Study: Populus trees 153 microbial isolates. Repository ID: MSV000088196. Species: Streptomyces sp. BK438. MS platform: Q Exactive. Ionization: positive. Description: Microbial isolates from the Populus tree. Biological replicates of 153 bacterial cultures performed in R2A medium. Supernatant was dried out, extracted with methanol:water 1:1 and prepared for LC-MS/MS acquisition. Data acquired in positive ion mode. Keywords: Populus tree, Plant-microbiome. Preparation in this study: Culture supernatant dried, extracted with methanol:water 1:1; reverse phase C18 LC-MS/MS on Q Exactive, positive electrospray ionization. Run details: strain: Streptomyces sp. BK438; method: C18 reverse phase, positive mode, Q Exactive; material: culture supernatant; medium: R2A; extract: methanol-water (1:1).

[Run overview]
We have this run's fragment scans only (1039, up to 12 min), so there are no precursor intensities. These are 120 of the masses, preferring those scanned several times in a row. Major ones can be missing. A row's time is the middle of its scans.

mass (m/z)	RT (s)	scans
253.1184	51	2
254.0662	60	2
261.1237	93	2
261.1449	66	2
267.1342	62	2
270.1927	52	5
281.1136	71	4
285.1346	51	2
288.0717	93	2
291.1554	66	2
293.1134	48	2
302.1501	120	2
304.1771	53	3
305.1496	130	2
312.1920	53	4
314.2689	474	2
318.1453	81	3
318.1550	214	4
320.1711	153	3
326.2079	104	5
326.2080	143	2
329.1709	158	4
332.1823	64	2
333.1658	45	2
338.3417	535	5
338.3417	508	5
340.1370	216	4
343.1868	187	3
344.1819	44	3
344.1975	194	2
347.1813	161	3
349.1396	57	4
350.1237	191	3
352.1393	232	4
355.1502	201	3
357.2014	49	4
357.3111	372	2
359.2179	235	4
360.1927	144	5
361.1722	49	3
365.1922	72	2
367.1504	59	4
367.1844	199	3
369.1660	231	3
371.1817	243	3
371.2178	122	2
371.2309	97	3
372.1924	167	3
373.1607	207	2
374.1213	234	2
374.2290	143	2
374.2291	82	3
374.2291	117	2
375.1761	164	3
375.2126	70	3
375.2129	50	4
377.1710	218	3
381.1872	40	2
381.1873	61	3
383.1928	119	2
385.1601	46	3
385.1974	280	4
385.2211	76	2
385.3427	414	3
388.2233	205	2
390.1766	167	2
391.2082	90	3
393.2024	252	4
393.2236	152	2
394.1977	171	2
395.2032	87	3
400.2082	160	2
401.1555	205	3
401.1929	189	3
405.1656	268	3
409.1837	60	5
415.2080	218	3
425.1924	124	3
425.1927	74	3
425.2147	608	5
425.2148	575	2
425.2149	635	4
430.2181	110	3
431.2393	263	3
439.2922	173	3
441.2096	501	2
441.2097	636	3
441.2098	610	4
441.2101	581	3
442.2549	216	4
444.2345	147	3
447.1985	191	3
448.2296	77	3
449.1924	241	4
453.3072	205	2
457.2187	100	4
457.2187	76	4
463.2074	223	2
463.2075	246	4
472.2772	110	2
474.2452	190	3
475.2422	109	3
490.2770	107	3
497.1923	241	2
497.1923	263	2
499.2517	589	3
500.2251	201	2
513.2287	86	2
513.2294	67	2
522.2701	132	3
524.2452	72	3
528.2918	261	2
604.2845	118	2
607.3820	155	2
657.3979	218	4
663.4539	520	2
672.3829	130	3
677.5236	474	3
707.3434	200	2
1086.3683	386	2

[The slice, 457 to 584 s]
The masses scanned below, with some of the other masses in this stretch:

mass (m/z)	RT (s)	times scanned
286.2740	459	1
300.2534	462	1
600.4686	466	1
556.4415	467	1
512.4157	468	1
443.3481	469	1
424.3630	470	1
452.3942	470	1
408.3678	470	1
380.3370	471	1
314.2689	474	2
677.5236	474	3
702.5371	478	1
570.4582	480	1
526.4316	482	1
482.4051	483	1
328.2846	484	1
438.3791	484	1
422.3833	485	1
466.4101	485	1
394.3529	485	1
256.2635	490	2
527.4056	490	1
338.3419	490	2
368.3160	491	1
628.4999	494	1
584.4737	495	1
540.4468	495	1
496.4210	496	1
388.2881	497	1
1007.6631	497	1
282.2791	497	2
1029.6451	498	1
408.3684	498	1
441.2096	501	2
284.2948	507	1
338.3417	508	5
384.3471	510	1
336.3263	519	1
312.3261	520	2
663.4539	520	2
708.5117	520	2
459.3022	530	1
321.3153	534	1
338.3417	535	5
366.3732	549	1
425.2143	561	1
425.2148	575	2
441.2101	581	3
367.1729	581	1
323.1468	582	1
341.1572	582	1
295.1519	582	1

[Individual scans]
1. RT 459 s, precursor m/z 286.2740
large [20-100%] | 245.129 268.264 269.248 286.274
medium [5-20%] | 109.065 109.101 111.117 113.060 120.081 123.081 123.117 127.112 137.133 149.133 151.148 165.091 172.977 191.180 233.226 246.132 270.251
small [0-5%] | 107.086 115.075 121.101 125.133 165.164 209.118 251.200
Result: Tentatively the lipid NAE 15:0 (C17H35NO2, [M+H]+).
Fragment ions: 107.086 C8H11+; 109.065 C7H9O+; 109.101 C8H13+; 111.117 C8H15+; 113.060 C6H9O2+; 121.101 C9H13+; 123.081 C8H11O+; 123.117 C9H15+; 125.133 C9H17+; 127.112 C8H15O+; 137.133 C10H17+; 149.133 C11H17+; 151.148 C11H19+; 191.180 C14H23+; 233.226 C17H29+ (2 H2O + NH3 lost); 268.264 C17H34NO+ (H2O lost); 269.248 C17H33O2+ (NH3 lost); 286.274 C17H36NO2+ precursor

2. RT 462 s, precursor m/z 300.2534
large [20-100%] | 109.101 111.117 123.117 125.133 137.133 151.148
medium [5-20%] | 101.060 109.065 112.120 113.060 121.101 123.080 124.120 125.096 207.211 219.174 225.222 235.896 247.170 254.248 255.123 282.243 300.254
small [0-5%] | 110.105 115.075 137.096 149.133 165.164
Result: [M+H]+ of C17H33NO3; a weak lead is Gly-C15:0, CCCCCCCCCCCCCCC(=O)NCC(=O)O or something close to it.
Fragment ions: 101.060 C5H9O2+; 109.065 C7H9O+; 109.101 C8H13+; 111.117 C8H15+; 113.060 C6H9O2+; 115.075 C6H11O2+; 121.101 C9H13+; 123.080 C8H11O+; 123.117 C9H15+; 125.096 C8H13O+; 125.133 C9H17+; 137.096 C9H13O+; 137.133 C10H17+; 151.148 C11H19+; 207.211 C15H27+ (C2H7NO3 lost); 219.174 C15H23O+; 225.222 C15H29O+ (C2H5NO2 lost); 254.248 C16H32NO+ (CH2O2 lost); 282.243 C17H32NO2+ (H2O lost); 300.254 C17H34NO3+ precursor

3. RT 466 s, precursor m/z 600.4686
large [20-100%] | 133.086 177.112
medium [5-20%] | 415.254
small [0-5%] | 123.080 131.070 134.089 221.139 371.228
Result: Likely Polidocanol, CCCCCCCCCCCCOCCOCCOCCOCCOCCOCCOCCOCCOCCO or a close isomer (C30H62O10, [M+NH4]+). Likely class: Organooxygen compounds.
Fragment ions: 133.086 C6H13O3+; 177.112 C8H17O4+; 221.139 C10H21O5+; 415.254 C18H39O10+

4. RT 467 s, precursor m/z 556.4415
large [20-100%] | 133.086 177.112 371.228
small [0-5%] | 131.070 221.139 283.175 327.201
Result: [M+NH4]+ of C28H58O9; a weak lead is Octaethylene glycol monododecyl ether, CCCCCCCCCCCCOCCOCCOCCOCCOCCOCCOCCOCCO or something close to it. Likely class: Organooxygen compounds.
Fragment ions: 133.086 C6H13O3+; 177.112 C8H17O4+; 283.175 C12H27O7+; 371.228 C16H35O9+

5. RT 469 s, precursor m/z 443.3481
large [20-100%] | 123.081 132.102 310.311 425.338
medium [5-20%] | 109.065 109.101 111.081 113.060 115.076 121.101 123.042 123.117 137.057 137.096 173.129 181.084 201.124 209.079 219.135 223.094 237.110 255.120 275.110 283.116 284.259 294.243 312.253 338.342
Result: Tentative composition C24H47N2O5+. Likely class: Carboxylic acids and derivatives.
Fragment ions: 109.065 C7H9O+; 109.101 C8H13+; 111.081 C7H11O+; 113.060 C6H9O2+; 115.076 C6H11O2+; 121.101 C9H13+; 123.081 C8H11O+; 123.117 C9H15+; 132.102 C6H14NO2+; 137.096 C9H13O+; 173.129 C8H17N2O2+; 201.124 C9H17N2O3+; 219.135 C9H19N2O4+; 284.259 C17H34NO2+; 294.243 C18H32NO2+; 310.311 C20H40NO+; 312.253 C18H34NO3+; 338.342 C22H44NO+; 425.338 C24H45N2O4+ (H2O lost)

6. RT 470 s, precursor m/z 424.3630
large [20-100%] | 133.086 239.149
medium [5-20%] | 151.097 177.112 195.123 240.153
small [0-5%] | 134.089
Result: Likely Laureth-5, CCCCCCCCCCCCOCCOCCOCCOCCOCCO or a close isomer (C22H46O6, [M+NH4]+). Likely class: Organooxygen compounds.
Chance of each structure for C22H46O6 [M+NH4]+: Laureth-5, CCCCCCCCCCCCOCCOCCOCCOCCOCCO, p=44%; CCCCCCCCCCC(C)OCCOCCOCCOCCOCCO, p=17%; CCCCCCCCCC(CC)OCCOCCOCCOCCOCCO, p=4%; CCCCCCCC(CCCC)OCCOCCOCCOCCOCCO, p=3%; not listed, p=32%
Fragment ions: 151.097 C6H15O4+; 195.123 C8H19O5+; 239.149 C10H23O6+

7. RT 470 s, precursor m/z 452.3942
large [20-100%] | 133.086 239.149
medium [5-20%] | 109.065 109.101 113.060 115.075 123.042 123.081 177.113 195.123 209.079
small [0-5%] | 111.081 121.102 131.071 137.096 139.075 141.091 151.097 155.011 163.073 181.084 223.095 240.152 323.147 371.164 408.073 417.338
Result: Likely formula C24H50O6 ([M+NH4]+, ion C24H54NO6+). Likely class: Organooxygen compounds.
Fragment ions: 109.065 C7H9O+; 109.101 C8H13+; 111.081 C7H11O+; 113.060 C6H9O2+; 115.075 C6H11O2+; 123.081 C8H11O+; 137.096 C9H13O+; 141.091 C8H13O2+; 151.097 C6H15O4+; 195.123 C8H19O5+; 239.149 C10H23O6+

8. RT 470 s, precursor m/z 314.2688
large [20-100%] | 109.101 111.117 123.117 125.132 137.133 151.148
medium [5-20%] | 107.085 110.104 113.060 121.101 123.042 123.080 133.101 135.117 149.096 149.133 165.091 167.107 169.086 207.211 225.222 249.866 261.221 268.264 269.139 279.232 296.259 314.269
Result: The ion is C18H36NO3+.
Fragment ions: 107.085 C8H11+; 109.101 C8H13+; 111.117 C8H15+; 113.060 C6H9O2+; 121.101 C9H13+; 123.080 C8H11O+; 123.117 C9H15+; 125.132 C9H17+; 133.101 C10H13+; 135.117 C10H15+; 137.133 C10H17+; 149.096 C10H13O+; 149.133 C11H17+; 151.148 C11H19+; 165.091 C10H13O2+; 167.107 C10H15O2+; 169.086 C9H13O3+; 207.211 C15H27+; 225.222 C15H29O+ (C3H7NO2 lost); 261.221 C18H29O+ (2 H2O + NH3 lost); 268.264 C17H34NO+ (CH2O2 lost); 279.232 C18H31O2+ (H2O + NH3 lost); 296.259 C18H34NO2+ (H2O lost); 314.269 C18H36NO3+ precursor

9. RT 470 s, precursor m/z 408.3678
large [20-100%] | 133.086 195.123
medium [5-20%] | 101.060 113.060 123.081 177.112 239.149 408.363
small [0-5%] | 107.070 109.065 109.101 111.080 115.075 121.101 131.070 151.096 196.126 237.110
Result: [M+NH4]+ of C22H46O5; a weak lead is 2-[2-[2-(2-tetradecoxyethoxy)ethoxy]ethoxy]ethanol, CCCCCCCCCCCCCCOCCOCCOCCOCCO or something close to it.
Fragment ions: 101.060 C5H9O2+; 107.070 C4H11O3+; 109.065 C7H9O+; 113.060 C6H9O2+; 123.081 C8H11O+; 131.070 C6H11O3+; 151.096 C6H15O4+; 195.123 C8H19O5+

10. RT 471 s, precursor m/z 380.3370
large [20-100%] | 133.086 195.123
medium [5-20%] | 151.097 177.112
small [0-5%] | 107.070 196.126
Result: [M+NH4]+ of C20H42O5; a weak lead is 3,6,9,12-Tetraoxatetracosan-1-ol, CCCCCCCCCCCCOCCOCCOCCOCCO or something close to it. Likely class: Organooxygen compounds.
Fragment ions: 107.070 C4H11O3+; 151.097 C6H15O4+; 195.123 C8H19O5+

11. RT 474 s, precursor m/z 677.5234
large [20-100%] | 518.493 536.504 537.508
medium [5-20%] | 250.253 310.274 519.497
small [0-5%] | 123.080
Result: Likely formula C36H73N2O7P ([M+H]+, ion C36H74N2O7P+). Likely class: Organic phosphoric acids and derivatives.
Fragment ions: 250.253 C17H32N+; 310.274 C19H36NO2+; 518.493 C34H64NO2+; 536.504 C34H66NO3+

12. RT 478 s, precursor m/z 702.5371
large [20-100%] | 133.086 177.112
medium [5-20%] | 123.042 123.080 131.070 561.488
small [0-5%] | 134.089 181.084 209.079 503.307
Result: Likely formula C35H72O12 ([M+NH4]+, ion C35H76NO12+). Likely class: Organooxygen compounds.
Chance of each structure for C35H72O12 [M+NH4]+: CCCCCCCCCCCCCOCCOCCOCCOCCOCCOCCOCCOCCOCCOCCOCCO, p=26%; CC(C)CCCCCCCCCCOCCOCCOCCOCCOCCOCCOCCOCCOCCOCCOCCO, p=11%; not listed, p=63%
Fragment ions: 123.080 C8H11O+; 131.070 C6H11O3+; 133.086 C6H13O3+; 177.112 C8H17O4+

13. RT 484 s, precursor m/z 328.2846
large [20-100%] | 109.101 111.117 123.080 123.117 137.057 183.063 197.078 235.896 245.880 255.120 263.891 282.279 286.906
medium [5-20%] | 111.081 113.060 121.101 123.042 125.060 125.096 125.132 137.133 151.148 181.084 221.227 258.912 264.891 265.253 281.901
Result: Tentative composition C19H38NO3+. Much of the strong signal is not assigned to this ion.

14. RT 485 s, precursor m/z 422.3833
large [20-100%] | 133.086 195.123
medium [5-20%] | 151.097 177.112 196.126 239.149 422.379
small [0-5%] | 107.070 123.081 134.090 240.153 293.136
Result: Likely formula C23H48O5 ([M+NH4]+, ion C23H52NO5+). Likely class: Organooxygen compounds.
Chance of each structure for C23H48O5 [M+NH4]+: 2-[2-[2-(2-pentadecoxyethoxy)ethoxy]ethoxy]ethanol, CCCCCCCCCCCCCCCOCCOCCOCCOCCO, p=48%; not listed, p=52%
Fragment ions: 107.070 C4H11O3+; 123.081 C8H11O+; 151.097 C6H15O4+; 195.123 C8H19O5+

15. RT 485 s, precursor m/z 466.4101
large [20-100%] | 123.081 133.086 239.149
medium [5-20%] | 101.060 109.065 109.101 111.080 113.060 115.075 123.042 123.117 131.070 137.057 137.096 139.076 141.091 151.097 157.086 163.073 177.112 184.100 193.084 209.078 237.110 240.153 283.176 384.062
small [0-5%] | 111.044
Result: Tentative composition C25H56NO6+.
Chance of each structure for C25H52O6 [M+NH4]+: CCCCCCCCCCCCCCCOCCOCCOCCOCCOCCO, p=22%; CCCCCCCCCCCCCC(C)OCCOCCOCCOCCOCCO (in silico), p=3%; not listed, p=75%
Fragment ions: 101.060 C5H9O2+; 109.065 C7H9O+; 109.101 C8H13+; 111.044 C6H7O2+; 111.080 C7H11O+; 113.060 C6H9O2+; 115.075 C6H11O2+; 123.081 C8H11O+; 123.117 C9H15+; 131.070 C6H11O3+; 137.096 C9H13O+; 139.076 C8H11O2+; 141.091 C8H13O2+; 151.097 C6H15O4+; 157.086 C8H13O3+; 239.149 C10H23O6+

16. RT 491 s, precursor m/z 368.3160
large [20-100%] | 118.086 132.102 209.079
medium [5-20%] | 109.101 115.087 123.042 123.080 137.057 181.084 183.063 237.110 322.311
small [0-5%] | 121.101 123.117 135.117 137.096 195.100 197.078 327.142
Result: Likely formula C22H41NO3 ([M+H]+, ion C22H42NO3+). Likely class: Carboxylic acids and derivatives.
Fragment ions: 109.101 C8H13+; 118.086 C5H12NO2+; 121.101 C9H13+; 123.080 C8H11O+; 123.117 C9H15+; 132.102 C6H14NO2+; 135.117 C10H15+; 322.311 C21H40NO+ (CH2O2 lost)

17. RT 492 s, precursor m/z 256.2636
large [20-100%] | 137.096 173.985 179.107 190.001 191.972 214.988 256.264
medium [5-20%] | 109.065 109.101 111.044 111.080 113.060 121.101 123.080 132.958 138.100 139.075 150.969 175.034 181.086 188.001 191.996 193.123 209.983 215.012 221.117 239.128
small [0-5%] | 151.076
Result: The ion is C16H34NO+. Possibly formed in the source.

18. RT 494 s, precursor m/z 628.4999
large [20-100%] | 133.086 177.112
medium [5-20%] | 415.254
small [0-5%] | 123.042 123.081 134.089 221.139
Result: [M+NH4]+ of C32H66O10; a weak lead is CCCCCCCCCCCCCCOCCOCCOCCOCCOCCOCCOCCOCCOCCO or something close to it. Likely class: Organooxygen compounds.
Fragment ions: 133.086 C6H13O3+; 177.112 C8H17O4+; 221.139 C10H21O5+; 415.254 C18H39O10+

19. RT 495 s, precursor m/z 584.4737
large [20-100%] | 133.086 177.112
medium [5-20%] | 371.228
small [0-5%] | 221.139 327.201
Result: Tentative composition C30H66NO9+. Likely class: Organooxygen compounds.
Chance of each structure for C30H62O9 [M+NH4]+: CCCCCCCCCCCCCCOCCOCCOCCOCCOCCOCCOCCOCCO, p=47%; not listed, p=53%
Fragment ions: 133.086 C6H13O3+; 177.112 C8H17O4+; 221.139 C10H21O5+; 371.228 C16H35O9+

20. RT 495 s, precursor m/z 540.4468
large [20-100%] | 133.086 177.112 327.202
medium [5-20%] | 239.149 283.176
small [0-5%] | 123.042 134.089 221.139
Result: [M+NH4]+ of C28H58O8; a weak lead is CCCCCCCCCCCCCCOCCOCCOCCOCCOCCOCCOCCO or something close to it. Likely class: Organooxygen compounds.
Fragment ions: 239.149 C10H23O6+; 283.176 C12H27O7+; 327.202 C14H31O8+

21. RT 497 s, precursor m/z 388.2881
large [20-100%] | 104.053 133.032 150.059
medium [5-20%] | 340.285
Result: Tentative: Met-C16:0 (C21H41NO3S, [M+H]+), CCCCCCCCCCCCCCCC(=O)NC(CCSC)C(=O)O, or a close isomer. Branching and double-bond position are not determined by this spectrum.
Fragment ions: 104.053 C4H10NS+; 133.032 C5H9O2S+; 150.059 C5H12NO2S+; 340.285 C20H38NO3+ (CH4S lost)

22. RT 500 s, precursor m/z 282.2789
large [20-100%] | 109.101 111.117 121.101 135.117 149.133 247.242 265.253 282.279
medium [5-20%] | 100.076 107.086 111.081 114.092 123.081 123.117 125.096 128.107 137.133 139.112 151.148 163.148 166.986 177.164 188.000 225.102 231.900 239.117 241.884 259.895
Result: Level 3: C18H35NO | [M+H]+ | FA 18:1 amide or isomer. The chain is known only by its carbons and double bonds. Compound class: fatty acid amide.
Fragment ions: 100.076 C5H10NO+; 107.086 C8H11+; 109.101 C8H13+; 111.081 C7H11O+; 111.117 C8H15+; 114.092 C6H12NO+; 121.101 C9H13+; 123.117 C9H15+; 125.096 C8H13O+; 128.107 C7H14NO+; 135.117 C10H15+; 137.133 C10H17+; 139.112 C9H15O+; 149.133 C11H17+; 151.148 C11H19+; 247.242 C18H31+ (H2O + NH3 lost); 265.253 C18H33O+ (NH3 lost); 282.279 C18H36NO+ precursor

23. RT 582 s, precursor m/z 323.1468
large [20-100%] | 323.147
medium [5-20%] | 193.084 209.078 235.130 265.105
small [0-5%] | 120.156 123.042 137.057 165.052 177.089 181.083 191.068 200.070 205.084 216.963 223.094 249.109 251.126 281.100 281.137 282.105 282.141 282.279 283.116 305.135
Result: Likely formula C15H24O6 ([M+Na]+, ion C15H24NaO6+).
Fragment ions: 123.042 C5H8NaO2+; 137.057 C6H10NaO2+; 165.052 C7H10NaO3+; 177.089 C9H14NaO2+; 181.083 C8H14NaO3+; 191.068 C9H12NaO3+; 193.084 C9H14NaO3+; 205.084 C10H14NaO3+; 209.078 C9H14NaO4+; 223.094 C10H16NaO4+; 235.130 C12H20NaO3+ (C3H4O3 lost); 251.126 C12H20NaO4+ (C3H4O2 lost); 265.105 C12H18NaO5+ (C3H6O lost); 281.100 C12H18NaO6+ (C3H6 lost); 281.137 C13H22NaO5+ (C2H2O lost); 283.116 C12H20NaO6+ (C3H4 lost); 323.147 C15H24NaO6+ precursor

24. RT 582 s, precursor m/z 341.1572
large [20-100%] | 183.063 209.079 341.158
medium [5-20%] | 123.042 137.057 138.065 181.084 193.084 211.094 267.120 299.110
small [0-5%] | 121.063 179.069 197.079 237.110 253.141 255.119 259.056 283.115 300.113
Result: Likely formula C15H26O7 ([M+Na]+, ion C15H26NaO7+).
Fragment ions: 121.063 C6H10NaO+; 123.042 C5H8NaO2+; 137.057 C6H10NaO2+; 179.069 C8H12NaO3+; 181.084 C8H14NaO3+; 183.063 C7H12NaO4+; 193.084 C9H14NaO3+; 197.079 C8H14NaO4+; 209.079 C9H14NaO4+; 211.094 C9H16NaO4+; 237.110 C11H18NaO4+; 253.141 C12H22NaO4+ (C3H4O3 lost); 267.120 C12H20NaO5+ (C3H6O2 lost); 283.115 C12H20NaO6+ (C3H6O lost); 299.110 C12H20NaO7+ (C3H6 lost); 341.158 C15H26NaO7+ precursor

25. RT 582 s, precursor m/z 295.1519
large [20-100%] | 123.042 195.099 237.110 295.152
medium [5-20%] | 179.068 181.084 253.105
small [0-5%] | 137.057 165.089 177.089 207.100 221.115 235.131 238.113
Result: Likely formula C14H24O5 ([M+Na]+, ion C14H24NaO5+).
Fragment ions: 123.042 C5H8NaO2+; 137.057 C6H10NaO2+; 177.089 C9H14NaO2+; 179.068 C8H12NaO3+; 181.084 C8H14NaO3+; 195.099 C9H16NaO3+; 207.100 C10H16NaO3+ (C4H8O2 lost); 237.110 C11H18NaO4+ (C3H6O lost); 253.105 C11H18NaO5+ (C3H6 lost); 295.152 C14H24NaO5+ precursor

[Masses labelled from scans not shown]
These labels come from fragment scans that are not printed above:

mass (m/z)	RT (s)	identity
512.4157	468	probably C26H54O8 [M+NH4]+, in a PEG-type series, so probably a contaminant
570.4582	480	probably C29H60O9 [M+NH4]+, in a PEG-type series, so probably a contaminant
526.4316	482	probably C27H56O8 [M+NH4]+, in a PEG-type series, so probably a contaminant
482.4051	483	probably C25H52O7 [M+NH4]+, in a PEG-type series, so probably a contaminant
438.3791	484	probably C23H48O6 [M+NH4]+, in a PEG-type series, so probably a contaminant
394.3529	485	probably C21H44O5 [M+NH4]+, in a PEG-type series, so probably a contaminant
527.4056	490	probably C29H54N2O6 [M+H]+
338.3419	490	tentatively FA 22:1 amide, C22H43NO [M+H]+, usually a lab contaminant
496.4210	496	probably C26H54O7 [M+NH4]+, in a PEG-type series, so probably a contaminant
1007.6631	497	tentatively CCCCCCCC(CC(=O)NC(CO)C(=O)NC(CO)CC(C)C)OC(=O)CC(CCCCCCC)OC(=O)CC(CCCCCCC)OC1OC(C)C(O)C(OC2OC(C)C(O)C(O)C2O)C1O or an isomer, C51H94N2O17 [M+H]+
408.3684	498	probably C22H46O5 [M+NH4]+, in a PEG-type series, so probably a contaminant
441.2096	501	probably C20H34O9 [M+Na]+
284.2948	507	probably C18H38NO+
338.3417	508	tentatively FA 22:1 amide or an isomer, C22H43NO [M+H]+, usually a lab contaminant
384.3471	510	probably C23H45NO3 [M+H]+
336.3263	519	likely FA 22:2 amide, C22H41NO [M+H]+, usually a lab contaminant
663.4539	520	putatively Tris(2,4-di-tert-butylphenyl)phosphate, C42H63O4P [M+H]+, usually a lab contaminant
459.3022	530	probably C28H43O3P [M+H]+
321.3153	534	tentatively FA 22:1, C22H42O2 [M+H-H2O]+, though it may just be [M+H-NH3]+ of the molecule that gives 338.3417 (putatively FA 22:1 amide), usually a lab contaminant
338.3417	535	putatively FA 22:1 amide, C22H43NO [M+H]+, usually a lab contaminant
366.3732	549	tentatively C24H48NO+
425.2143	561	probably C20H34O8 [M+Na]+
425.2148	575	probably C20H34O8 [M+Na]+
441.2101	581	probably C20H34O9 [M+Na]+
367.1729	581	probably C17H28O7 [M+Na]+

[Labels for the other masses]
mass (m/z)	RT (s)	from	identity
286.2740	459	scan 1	tentatively NAE 15:0, C17H35NO2 [M+H]+
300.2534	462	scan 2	tentatively Gly-C15:0 or an isomer, C17H33NO3 [M+H]+
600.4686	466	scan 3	likely Polidocanol or an isomer, C30H62O10 [M+NH4]+, usually a lab contaminant
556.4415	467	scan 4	tentatively Octaethylene glycol monododecyl ether or an isomer, C28H58O9 [M+NH4]+, usually a lab contaminant
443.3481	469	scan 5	tentatively C24H47N2O5+
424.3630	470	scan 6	likely Laureth-5 or an isomer, C22H46O6 [M+NH4]+, usually a lab contaminant
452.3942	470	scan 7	probably C24H50O6 [M+NH4]+
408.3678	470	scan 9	tentatively 2-[2-[2-(2-tetradecoxyethoxy)ethoxy]ethoxy]ethanol or an isomer, C22H46O5 [M+NH4]+, usually a lab contaminant
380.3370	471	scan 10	tentatively 3,6,9,12-Tetraoxatetracosan-1-ol or an isomer, C20H42O5 [M+NH4]+, usually a lab contaminant
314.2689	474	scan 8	C18H36NO3+
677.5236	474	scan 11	probably C36H73N2O7P [M+H]+
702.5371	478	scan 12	probably C35H72O12 [M+NH4]+
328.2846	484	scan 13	tentatively C19H38NO3+ (the spectrum may be mixed)
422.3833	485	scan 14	probably C23H48O5 [M+NH4]+
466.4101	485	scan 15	tentatively C25H56NO6+
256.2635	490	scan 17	probably C16H34NO+
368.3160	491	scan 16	probably C22H41NO3 [M+H]+
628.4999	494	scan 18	tentatively CCCCCCCCCCCCCCOCCOCCOCCOCCOCCOCCOCCOCCOCCO or an isomer, C32H66O10 [M+NH4]+, usually a lab contaminant
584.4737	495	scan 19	tentatively C30H66NO9+, in a PEG-type series, so probably a contaminant
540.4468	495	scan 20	tentatively CCCCCCCCCCCCCCOCCOCCOCCOCCOCCOCCOCCO or an isomer, C28H58O8 [M+NH4]+, usually a lab contaminant
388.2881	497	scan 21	tentatively Met-C16:0 or an isomer, C21H41NO3S [M+H]+
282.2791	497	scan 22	tentatively FA 18:1 amide or an isomer, C18H35NO [M+H]+, usually a lab contaminant
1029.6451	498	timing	probably [M+Na]+ of the molecule that gives 1007.6631 (C51H94N2O17)
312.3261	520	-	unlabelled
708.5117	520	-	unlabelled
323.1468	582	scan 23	probably C15H24O6 [M+Na]+
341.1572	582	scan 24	probably C15H26O7 [M+Na]+
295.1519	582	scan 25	probably C14H24O5 [M+Na]+

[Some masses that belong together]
- At 497 s, 2 masses probably come from one molecule, tentatively CCCCCCCC(CC(=O)NC(CO)C(=O)NC(CO)CC(C)C)OC(=O)CC(CCCCCCC)OC(=O)CC(CCCCCCC)OC1OC(C)C(O)C(OC2OC(C)C(O)C(O)C2O)C1O or an isomer (C51H94N2O17): 1007.6631 [M+H]+ and 1029.6451 [M+Na]+.